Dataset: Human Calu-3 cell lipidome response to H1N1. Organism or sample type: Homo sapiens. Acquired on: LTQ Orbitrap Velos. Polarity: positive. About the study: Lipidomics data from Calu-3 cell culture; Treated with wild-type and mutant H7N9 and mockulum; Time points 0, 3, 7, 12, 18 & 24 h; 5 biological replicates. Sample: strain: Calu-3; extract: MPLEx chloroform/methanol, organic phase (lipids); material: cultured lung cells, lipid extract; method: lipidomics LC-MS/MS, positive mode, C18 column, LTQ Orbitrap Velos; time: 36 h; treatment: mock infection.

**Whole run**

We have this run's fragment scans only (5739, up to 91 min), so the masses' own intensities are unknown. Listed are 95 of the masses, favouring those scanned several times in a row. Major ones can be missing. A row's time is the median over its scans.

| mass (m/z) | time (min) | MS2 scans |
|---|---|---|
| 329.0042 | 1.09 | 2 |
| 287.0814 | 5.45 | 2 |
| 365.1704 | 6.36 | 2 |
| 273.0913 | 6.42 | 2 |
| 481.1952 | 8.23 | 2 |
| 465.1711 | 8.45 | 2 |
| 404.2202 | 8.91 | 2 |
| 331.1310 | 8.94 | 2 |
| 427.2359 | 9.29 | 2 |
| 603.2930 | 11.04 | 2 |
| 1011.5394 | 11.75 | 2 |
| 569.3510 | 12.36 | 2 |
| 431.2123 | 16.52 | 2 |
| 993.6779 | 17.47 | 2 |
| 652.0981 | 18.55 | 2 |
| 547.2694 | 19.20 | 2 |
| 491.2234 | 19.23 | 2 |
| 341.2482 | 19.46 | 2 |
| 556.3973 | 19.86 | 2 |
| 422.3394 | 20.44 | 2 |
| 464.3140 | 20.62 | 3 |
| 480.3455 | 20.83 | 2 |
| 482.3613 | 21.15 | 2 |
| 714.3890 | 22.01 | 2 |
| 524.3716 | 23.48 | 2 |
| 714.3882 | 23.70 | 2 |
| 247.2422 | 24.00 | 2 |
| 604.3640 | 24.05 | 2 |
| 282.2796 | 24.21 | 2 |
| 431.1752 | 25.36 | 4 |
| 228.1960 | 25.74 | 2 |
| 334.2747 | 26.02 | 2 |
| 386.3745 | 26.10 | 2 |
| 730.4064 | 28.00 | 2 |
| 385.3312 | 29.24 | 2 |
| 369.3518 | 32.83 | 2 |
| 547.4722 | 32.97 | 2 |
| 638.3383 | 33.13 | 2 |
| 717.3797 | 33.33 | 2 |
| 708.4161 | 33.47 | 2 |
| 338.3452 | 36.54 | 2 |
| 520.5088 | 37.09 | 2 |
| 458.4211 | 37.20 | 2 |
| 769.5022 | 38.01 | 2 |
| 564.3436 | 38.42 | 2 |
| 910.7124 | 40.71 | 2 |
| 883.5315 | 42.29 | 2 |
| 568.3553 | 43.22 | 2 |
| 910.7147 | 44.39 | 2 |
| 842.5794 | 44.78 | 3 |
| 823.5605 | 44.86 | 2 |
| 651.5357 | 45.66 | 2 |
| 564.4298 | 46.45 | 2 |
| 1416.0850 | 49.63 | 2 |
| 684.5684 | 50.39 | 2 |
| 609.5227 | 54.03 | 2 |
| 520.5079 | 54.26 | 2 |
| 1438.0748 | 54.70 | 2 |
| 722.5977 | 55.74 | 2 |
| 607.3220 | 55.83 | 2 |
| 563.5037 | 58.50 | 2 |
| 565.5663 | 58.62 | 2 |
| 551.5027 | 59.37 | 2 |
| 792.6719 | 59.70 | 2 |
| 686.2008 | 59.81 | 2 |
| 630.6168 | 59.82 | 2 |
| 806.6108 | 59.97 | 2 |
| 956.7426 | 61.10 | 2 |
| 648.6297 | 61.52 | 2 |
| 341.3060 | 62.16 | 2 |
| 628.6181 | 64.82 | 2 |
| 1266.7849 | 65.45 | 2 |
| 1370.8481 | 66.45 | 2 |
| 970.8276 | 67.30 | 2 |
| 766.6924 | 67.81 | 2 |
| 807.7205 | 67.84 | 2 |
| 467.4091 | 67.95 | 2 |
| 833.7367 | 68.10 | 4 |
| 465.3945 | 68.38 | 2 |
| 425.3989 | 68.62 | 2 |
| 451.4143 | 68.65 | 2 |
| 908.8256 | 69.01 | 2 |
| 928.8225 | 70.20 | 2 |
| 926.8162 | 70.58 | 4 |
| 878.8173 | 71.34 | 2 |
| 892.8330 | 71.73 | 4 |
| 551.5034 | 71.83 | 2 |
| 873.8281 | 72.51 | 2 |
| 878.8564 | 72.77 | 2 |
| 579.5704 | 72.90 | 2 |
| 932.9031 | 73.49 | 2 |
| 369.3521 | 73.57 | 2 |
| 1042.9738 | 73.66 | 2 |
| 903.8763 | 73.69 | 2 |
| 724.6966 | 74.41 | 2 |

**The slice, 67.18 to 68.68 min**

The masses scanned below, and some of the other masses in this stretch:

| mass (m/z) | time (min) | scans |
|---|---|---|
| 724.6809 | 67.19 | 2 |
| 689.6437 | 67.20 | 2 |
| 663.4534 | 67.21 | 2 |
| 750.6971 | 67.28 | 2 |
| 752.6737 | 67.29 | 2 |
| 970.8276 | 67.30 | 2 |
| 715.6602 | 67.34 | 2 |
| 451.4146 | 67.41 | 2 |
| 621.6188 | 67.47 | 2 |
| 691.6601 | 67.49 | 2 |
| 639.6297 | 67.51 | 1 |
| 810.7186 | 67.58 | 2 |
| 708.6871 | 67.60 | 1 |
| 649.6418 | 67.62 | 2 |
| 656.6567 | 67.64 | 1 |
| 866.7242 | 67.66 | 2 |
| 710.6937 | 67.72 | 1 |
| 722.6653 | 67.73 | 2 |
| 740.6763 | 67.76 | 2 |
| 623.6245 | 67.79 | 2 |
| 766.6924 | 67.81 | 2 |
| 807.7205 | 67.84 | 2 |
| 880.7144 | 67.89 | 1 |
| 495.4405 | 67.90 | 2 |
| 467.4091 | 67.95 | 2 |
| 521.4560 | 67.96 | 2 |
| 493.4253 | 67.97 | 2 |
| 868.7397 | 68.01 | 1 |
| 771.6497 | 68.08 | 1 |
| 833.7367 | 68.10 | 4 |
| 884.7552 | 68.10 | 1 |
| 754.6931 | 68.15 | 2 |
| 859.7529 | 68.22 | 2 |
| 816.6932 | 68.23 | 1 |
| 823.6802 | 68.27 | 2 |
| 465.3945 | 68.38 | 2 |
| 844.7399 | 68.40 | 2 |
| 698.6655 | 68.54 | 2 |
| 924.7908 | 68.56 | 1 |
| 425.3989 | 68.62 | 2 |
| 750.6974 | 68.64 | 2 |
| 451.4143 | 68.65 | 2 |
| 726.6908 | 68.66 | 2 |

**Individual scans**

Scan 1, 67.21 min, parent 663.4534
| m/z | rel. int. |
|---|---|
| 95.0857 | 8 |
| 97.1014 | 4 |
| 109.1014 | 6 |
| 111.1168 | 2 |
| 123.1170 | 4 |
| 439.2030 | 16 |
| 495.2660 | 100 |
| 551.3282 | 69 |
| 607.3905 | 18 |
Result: Likely Tris(2,4-di-tert-butylphenyl)phosphate, CC(C)(C)c1ccc(OP(=O)(Oc2ccc(C(C)(C)C)cc2C(C)(C)C)Oc2ccc(C(C)(C)C)cc2C(C)(C)C)c(C(C)(C)C)c1 (C42H63O4P, [M+H]+). Estimated probability 0.79.
Annotated peaks: 95.0857 C7H11+; 109.1014 C8H13+; 439.2030 C26H32O4P+; 495.2660 C30H40O4P+; 551.3282 C34H48O4P+; 607.3905 C38H56O4P+ (C4H8 lost)
Candidates for C42H63O4P [M+H]+, with the chance of each: Tris(2,4-di-tert-butylphenyl)phosphate, CC(C)(C)c1ccc(OP(=O)(Oc2ccc(C(C)(C)C)cc2C(C)(C)C)Oc2ccc(C(C)(C)C)cc2C(C)(C)C)c(C(C)(C)C)c1, p=0.79; tris(3,5-ditert-butylphenyl) phosphate, CC(C)(C)c1cc(OP(=O)(Oc2cc(C(C)(C)C)cc(C(C)(C)C)c2)Oc2cc(C(C)(C)C)cc(C(C)(C)C)c2)cc(C(C)(C)C)c1, p=0.04; something else, p=0.17

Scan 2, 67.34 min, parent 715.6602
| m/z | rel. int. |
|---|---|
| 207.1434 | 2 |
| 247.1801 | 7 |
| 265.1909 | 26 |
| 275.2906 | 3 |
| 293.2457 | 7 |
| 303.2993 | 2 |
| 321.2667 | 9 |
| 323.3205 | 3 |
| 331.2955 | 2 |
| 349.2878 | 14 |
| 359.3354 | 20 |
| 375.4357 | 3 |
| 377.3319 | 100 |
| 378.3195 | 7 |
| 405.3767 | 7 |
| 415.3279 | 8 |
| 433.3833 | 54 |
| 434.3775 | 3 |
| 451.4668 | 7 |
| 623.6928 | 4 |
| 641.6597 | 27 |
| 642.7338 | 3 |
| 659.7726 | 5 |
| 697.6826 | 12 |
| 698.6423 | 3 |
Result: Composition C47H87O4+; not identified further. This scan alone may not settle the call.

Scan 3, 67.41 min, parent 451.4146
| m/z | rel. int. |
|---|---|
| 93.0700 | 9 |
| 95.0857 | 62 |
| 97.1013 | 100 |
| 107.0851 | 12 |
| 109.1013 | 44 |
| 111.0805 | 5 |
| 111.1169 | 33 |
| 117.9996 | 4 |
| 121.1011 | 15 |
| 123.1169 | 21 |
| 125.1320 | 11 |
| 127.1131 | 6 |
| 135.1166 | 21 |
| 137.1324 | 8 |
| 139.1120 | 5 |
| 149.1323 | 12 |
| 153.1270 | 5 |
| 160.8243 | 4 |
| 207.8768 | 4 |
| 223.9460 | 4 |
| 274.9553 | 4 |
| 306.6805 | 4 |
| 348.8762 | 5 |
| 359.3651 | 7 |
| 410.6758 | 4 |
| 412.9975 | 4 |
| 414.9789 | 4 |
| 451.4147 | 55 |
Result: Candidate ion formulas, none certain: C29H55O3+, score 0.88. If C29H55O3+: assigned ions: 153.1270 C10H17O+, 149.1323 C11H17+, 139.1120 C9H15O+, 137.1324 C10H17+, 135.1166 C10H15+, 125.1320 C9H17+, 123.1169 C9H15+, 121.1011 C9H13+, 111.1169 C8H15+, 111.0805 C7H11O+, 109.1013 C8H13+, 107.0851 C8H11+, 97.1013 C7H13+, 95.0857 C7H11+, 93.0700 C7H9+. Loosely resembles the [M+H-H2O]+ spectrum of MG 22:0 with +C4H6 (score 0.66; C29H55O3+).

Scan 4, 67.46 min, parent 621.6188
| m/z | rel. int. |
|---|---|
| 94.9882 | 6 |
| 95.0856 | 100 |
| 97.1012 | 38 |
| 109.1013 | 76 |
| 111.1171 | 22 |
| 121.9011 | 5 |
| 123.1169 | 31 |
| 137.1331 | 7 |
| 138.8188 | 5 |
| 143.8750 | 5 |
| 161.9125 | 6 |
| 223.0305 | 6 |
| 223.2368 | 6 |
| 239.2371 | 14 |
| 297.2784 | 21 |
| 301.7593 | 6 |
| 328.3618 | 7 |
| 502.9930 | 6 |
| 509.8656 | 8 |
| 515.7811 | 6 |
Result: Tentative composition C41H81O3+. Estimated probability 0.59.
Annotated peaks: 95.0856 C7H11+; 97.1012 C7H13+; 109.1013 C8H13+; 111.1171 C8H15+; 123.1169 C9H15+; 137.1331 C10H17+; 239.2371 C16H31O+; 297.2784 C19H37O2+

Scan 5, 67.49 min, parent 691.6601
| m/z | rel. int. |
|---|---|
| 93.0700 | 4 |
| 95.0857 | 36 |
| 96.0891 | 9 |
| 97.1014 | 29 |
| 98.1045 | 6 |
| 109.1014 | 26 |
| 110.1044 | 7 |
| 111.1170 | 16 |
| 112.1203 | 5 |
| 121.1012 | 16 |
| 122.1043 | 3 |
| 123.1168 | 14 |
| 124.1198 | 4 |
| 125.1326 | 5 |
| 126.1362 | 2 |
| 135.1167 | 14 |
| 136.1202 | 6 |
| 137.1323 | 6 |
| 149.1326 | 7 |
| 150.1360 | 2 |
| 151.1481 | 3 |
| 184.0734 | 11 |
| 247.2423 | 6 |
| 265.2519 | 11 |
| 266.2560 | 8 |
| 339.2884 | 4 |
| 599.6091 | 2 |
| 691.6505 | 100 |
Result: Candidate ion formulas, none certain: C45H87O4+, score 0.71. The first would be C45H86O4 as [M+H]+. If C45H87O4+: fragment formulas: 339.2884 C21H39O3+, 265.2519 C18H33O+, 247.2423 C18H31+, 151.1481 C11H19+, 149.1326 C11H17+, 137.1323 C10H17+, 135.1167 C10H15+, 125.1326 C9H17+, 123.1168 C9H15+, 121.1012 C9H13+, 111.1170 C8H15+, 109.1014 C8H13+, 97.1014 C7H13+, 95.0857 C7H11+, 93.0700 C7H9+.

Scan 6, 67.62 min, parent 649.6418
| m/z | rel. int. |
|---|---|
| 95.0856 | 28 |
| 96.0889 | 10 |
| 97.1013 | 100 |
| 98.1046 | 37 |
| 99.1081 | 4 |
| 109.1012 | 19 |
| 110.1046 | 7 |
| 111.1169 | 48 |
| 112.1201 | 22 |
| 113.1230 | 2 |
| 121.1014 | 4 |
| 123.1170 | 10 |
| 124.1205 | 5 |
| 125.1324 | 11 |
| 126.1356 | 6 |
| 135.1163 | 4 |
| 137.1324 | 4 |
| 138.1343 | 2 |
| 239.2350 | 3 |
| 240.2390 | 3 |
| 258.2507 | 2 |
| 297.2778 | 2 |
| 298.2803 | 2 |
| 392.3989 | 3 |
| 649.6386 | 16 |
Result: Fragments with one fitting formula: 125.1324 C9H17+, 123.1170 C9H15+, 111.1169 C8H15+, 109.1012 C8H13+, 97.1013 C7H13+, 95.0856 C7H11+.

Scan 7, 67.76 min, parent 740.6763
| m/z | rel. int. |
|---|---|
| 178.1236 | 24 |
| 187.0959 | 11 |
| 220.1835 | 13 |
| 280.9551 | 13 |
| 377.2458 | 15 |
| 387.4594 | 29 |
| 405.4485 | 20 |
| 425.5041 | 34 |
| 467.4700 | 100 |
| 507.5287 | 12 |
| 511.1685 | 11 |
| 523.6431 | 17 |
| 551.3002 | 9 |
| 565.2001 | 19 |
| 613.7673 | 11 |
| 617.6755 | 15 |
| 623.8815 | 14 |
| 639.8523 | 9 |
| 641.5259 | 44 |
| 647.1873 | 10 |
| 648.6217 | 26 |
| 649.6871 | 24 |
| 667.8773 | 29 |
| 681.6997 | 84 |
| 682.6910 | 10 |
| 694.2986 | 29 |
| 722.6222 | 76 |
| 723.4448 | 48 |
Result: Tentative composition C45H90NO6+.

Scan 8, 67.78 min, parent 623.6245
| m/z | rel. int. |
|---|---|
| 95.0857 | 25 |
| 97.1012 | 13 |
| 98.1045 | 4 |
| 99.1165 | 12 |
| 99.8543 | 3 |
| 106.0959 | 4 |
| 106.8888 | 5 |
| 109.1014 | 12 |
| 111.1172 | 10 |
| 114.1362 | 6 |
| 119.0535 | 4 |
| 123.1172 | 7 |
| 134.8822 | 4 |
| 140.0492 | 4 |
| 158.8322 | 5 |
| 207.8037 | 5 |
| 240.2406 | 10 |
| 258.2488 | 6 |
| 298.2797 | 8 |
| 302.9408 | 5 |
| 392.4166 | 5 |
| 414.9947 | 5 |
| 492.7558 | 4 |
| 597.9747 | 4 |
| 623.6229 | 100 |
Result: Tentative composition C43H79N2+.

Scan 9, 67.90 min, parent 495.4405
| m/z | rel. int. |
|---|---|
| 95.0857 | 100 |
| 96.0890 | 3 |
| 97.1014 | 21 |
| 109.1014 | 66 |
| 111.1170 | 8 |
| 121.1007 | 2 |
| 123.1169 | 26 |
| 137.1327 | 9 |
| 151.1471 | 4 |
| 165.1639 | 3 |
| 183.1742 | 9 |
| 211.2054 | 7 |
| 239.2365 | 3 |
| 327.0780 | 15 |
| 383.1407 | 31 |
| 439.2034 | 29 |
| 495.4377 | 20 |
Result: Tentative composition C31H59O4+.
Annotated peaks: 95.0857 C7H11+; 97.1014 C7H13+; 109.1014 C8H13+; 111.1170 C8H15+; 123.1169 C9H15+; 137.1327 C10H17+; 183.1742 C12H23O+; 211.2054 C14H27O+; 495.4377 precursor

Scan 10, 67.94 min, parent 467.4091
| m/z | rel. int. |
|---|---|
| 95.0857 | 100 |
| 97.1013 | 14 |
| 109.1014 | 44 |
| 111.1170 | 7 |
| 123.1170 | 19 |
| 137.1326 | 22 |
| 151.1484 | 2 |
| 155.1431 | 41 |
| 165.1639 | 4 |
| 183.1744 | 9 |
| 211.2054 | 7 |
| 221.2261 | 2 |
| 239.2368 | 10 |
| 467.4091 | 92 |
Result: Tentative composition C29H55O4+.
Annotated peaks: 95.0857 C7H11+; 97.1013 C7H13+; 109.1014 C8H13+; 111.1170 C8H15+; 123.1170 C9H15+; 137.1326 C10H17+; 155.1431 C10H19O+; 183.1744 C12H23O+; 211.2054 C14H27O+; 239.2368 C16H31O+; 467.4091 precursor

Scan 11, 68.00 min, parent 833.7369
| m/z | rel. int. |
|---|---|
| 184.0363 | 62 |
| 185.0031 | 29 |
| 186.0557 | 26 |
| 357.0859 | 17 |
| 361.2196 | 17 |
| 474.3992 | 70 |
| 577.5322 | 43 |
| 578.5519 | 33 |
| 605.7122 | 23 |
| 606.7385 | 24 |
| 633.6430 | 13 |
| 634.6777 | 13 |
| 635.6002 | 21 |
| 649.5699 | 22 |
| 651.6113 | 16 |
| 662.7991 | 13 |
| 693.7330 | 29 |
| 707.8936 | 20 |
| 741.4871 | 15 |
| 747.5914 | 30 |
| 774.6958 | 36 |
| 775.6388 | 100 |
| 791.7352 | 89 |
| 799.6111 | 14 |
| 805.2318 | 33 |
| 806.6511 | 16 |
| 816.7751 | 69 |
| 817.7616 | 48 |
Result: Tentative composition C51H97N2O6+. This ion alone may not settle the call.

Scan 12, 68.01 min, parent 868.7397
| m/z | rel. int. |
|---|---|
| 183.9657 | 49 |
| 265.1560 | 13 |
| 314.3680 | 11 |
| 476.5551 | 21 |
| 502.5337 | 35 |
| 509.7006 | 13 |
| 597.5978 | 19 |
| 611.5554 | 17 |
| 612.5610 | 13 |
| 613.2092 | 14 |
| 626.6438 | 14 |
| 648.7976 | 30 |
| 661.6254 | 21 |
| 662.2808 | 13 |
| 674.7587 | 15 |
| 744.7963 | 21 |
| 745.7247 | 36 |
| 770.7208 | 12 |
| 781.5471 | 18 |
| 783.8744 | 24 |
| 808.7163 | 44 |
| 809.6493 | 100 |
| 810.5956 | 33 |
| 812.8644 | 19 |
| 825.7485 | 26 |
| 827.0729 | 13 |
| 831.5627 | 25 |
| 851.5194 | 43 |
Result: Composition C55H98NO6+; not identified further.

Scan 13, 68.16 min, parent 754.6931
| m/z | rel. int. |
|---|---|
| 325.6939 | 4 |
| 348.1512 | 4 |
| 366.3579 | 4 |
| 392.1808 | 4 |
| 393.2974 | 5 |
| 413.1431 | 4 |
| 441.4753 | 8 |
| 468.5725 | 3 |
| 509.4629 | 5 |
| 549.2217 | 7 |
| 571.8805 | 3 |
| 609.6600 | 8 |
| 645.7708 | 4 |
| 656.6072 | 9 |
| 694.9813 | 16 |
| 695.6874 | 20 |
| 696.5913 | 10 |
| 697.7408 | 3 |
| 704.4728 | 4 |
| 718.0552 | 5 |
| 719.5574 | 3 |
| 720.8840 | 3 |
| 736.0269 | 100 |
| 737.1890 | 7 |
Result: Tentative composition C46H92NO6+.

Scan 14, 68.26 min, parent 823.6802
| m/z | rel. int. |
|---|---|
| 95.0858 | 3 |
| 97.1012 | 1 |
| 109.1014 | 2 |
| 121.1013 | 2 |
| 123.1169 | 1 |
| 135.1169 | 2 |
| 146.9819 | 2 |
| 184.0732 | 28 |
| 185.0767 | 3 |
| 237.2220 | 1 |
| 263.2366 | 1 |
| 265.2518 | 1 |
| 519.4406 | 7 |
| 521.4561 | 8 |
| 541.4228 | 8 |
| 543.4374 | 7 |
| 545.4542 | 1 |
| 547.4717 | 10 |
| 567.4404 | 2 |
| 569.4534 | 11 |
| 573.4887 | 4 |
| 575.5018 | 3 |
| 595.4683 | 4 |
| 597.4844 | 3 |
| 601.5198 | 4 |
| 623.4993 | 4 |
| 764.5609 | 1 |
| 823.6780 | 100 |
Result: Fragments with one fitting formula: 135.1169 C10H15+, 121.1013 C9H13+, 109.1014 C8H13+, 95.0858 C7H11+.

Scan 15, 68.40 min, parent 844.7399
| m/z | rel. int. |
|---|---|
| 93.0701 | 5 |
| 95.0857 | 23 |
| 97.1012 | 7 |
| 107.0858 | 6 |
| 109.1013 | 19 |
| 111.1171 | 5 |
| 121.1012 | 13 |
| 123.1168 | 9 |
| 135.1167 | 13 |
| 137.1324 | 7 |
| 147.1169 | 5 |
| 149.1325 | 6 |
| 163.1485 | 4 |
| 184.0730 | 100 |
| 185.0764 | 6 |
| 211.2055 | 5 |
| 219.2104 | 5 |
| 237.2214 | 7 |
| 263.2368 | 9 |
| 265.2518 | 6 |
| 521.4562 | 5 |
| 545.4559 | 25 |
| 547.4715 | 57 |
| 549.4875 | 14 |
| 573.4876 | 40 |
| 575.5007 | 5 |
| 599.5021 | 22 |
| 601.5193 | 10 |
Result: Lipid: TG 50:4 (C53H94O6, [M+NH4]+). Only the total of carbons and double bonds is known.
Annotated peaks: 93.0701 C7H9+; 95.0857 C7H11+; 97.1012 C7H13+; 107.0858 C8H11+; 109.1013 C8H13+; 111.1171 C8H15+; 121.1012 C9H13+; 123.1168 C9H15+; 135.1167 C10H15+; 137.1324 C10H17+; 147.1169 C11H15+; 149.1325 C11H17+; 163.1485 C12H19+; 211.2055 C14H27O+; 219.2104 C16H27+; 237.2214 C16H29O+; 263.2368 C18H31O+; 265.2518 C18H33O+; 521.4562 C33H61O4+; 545.4559 C35H61O4+; 547.4715 C35H63O4+; 549.4875 C35H65O4+; 573.4876 C37H65O4+; 599.5021 C39H67O4+; 601.5193 C39H69O4+

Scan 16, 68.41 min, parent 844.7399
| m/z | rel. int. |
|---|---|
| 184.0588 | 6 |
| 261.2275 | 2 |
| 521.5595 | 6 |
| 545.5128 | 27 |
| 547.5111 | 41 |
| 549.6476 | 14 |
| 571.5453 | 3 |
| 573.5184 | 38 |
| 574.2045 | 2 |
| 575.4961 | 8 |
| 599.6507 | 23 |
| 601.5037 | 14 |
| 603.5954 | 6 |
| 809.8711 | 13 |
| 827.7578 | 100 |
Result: Tentative composition C53H98NO6+. Much of the strong signal is not assigned to this ion.

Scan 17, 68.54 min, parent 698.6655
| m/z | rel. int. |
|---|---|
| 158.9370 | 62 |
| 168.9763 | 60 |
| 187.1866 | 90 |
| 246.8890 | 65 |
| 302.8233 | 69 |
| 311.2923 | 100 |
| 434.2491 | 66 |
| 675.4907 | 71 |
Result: Tentative composition C43H88NO5+. This scan alone may not settle the call. Much of the strong signal is not assigned to this ion.

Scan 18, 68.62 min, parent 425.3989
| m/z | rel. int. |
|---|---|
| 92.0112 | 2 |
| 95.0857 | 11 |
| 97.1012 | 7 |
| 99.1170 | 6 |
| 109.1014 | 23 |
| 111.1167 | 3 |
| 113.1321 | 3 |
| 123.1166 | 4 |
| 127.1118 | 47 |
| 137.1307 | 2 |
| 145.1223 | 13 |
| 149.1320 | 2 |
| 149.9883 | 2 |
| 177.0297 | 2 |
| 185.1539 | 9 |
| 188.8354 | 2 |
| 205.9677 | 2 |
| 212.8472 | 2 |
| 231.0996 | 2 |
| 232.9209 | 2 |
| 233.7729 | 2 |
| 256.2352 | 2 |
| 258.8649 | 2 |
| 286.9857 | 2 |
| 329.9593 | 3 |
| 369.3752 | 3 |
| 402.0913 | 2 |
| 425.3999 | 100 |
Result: Candidate ion formulas, none certain: C27H53O3+, score 0.85. The first would be C27H52O3 as [M+H]+. If C27H53O3+: assigned ions: 185.1539 C11H21O2+, 149.1320 C11H17+, 145.1223 C8H17O2+, 127.1118 C8H15O+, 123.1166 C9H15+, 113.1321 C8H17+, 111.1167 C8H15+, 109.1014 C8H13+, 99.1170 C7H15+, 97.1012 C7H13+, 95.0857 C7H11+.

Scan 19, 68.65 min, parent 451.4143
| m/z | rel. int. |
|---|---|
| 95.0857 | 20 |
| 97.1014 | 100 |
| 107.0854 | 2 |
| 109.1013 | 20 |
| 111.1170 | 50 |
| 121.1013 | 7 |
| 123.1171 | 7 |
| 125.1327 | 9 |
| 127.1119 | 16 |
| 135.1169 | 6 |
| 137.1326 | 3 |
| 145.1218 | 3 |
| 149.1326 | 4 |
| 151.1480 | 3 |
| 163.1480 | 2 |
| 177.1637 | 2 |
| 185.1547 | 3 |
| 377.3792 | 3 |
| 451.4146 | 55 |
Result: Formula only (level 4): ion C29H55O3+; adduct uncertain.
Annotated peaks: 95.0857 C7H11+; 97.1014 C7H13+; 109.1013 C8H13+; 111.1170 C8H15+; 121.1013 C9H13+; 123.1171 C9H15+; 125.1327 C9H17+; 127.1119 C8H15O+; 135.1169 C10H15+; 451.4146 precursor

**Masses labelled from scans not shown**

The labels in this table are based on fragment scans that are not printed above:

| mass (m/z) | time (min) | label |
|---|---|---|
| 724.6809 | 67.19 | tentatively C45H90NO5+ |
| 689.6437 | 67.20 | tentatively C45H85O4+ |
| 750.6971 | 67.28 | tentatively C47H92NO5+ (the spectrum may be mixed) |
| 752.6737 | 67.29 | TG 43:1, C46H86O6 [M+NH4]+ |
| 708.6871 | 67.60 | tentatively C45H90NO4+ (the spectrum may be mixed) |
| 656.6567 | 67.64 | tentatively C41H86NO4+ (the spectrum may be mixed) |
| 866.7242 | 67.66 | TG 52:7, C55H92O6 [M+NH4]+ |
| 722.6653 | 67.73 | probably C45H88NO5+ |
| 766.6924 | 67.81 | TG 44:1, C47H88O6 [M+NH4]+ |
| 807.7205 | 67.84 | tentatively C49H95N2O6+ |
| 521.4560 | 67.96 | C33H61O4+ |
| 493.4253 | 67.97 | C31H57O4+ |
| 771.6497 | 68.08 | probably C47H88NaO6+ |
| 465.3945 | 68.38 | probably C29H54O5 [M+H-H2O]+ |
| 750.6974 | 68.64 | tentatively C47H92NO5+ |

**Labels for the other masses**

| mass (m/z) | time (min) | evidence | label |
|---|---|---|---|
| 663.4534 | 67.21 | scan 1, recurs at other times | likely Tris(2,4-di-tert-butylphenyl)phosphate, C42H63O4P [M+H]+, usually a lab contaminant (perhaps background, or a peak's tail) |
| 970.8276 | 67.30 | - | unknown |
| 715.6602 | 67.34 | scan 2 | probably C47H87O4+ |
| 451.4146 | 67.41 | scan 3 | unknown |
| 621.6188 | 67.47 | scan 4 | tentatively C41H81O3+ |
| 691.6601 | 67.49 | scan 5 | unknown |
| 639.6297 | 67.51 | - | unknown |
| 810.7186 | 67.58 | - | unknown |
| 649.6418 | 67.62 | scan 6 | unknown |
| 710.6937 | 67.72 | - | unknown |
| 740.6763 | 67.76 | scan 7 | tentatively C45H90NO6+ |
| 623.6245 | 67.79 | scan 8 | tentatively C43H79N2+ |
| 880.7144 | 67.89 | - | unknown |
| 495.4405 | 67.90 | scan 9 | tentatively C31H59O4+ |
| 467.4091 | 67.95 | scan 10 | tentatively C29H55O4+ |
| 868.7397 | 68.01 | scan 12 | probably C55H98NO6+ |
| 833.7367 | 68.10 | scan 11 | tentatively C51H97N2O6+ |
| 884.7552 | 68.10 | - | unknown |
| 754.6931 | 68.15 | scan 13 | tentatively C46H92NO6+ |
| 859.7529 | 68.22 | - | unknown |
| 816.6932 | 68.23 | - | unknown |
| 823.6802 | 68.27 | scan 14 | unknown |
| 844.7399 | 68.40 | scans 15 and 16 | TG 50:4, C53H94O6 [M+NH4]+ |
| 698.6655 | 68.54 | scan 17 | tentatively C43H88NO5+ (the spectrum may be mixed) |
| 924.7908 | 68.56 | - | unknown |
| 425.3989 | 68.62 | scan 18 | unknown |
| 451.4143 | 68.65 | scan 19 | C29H55O3+ |
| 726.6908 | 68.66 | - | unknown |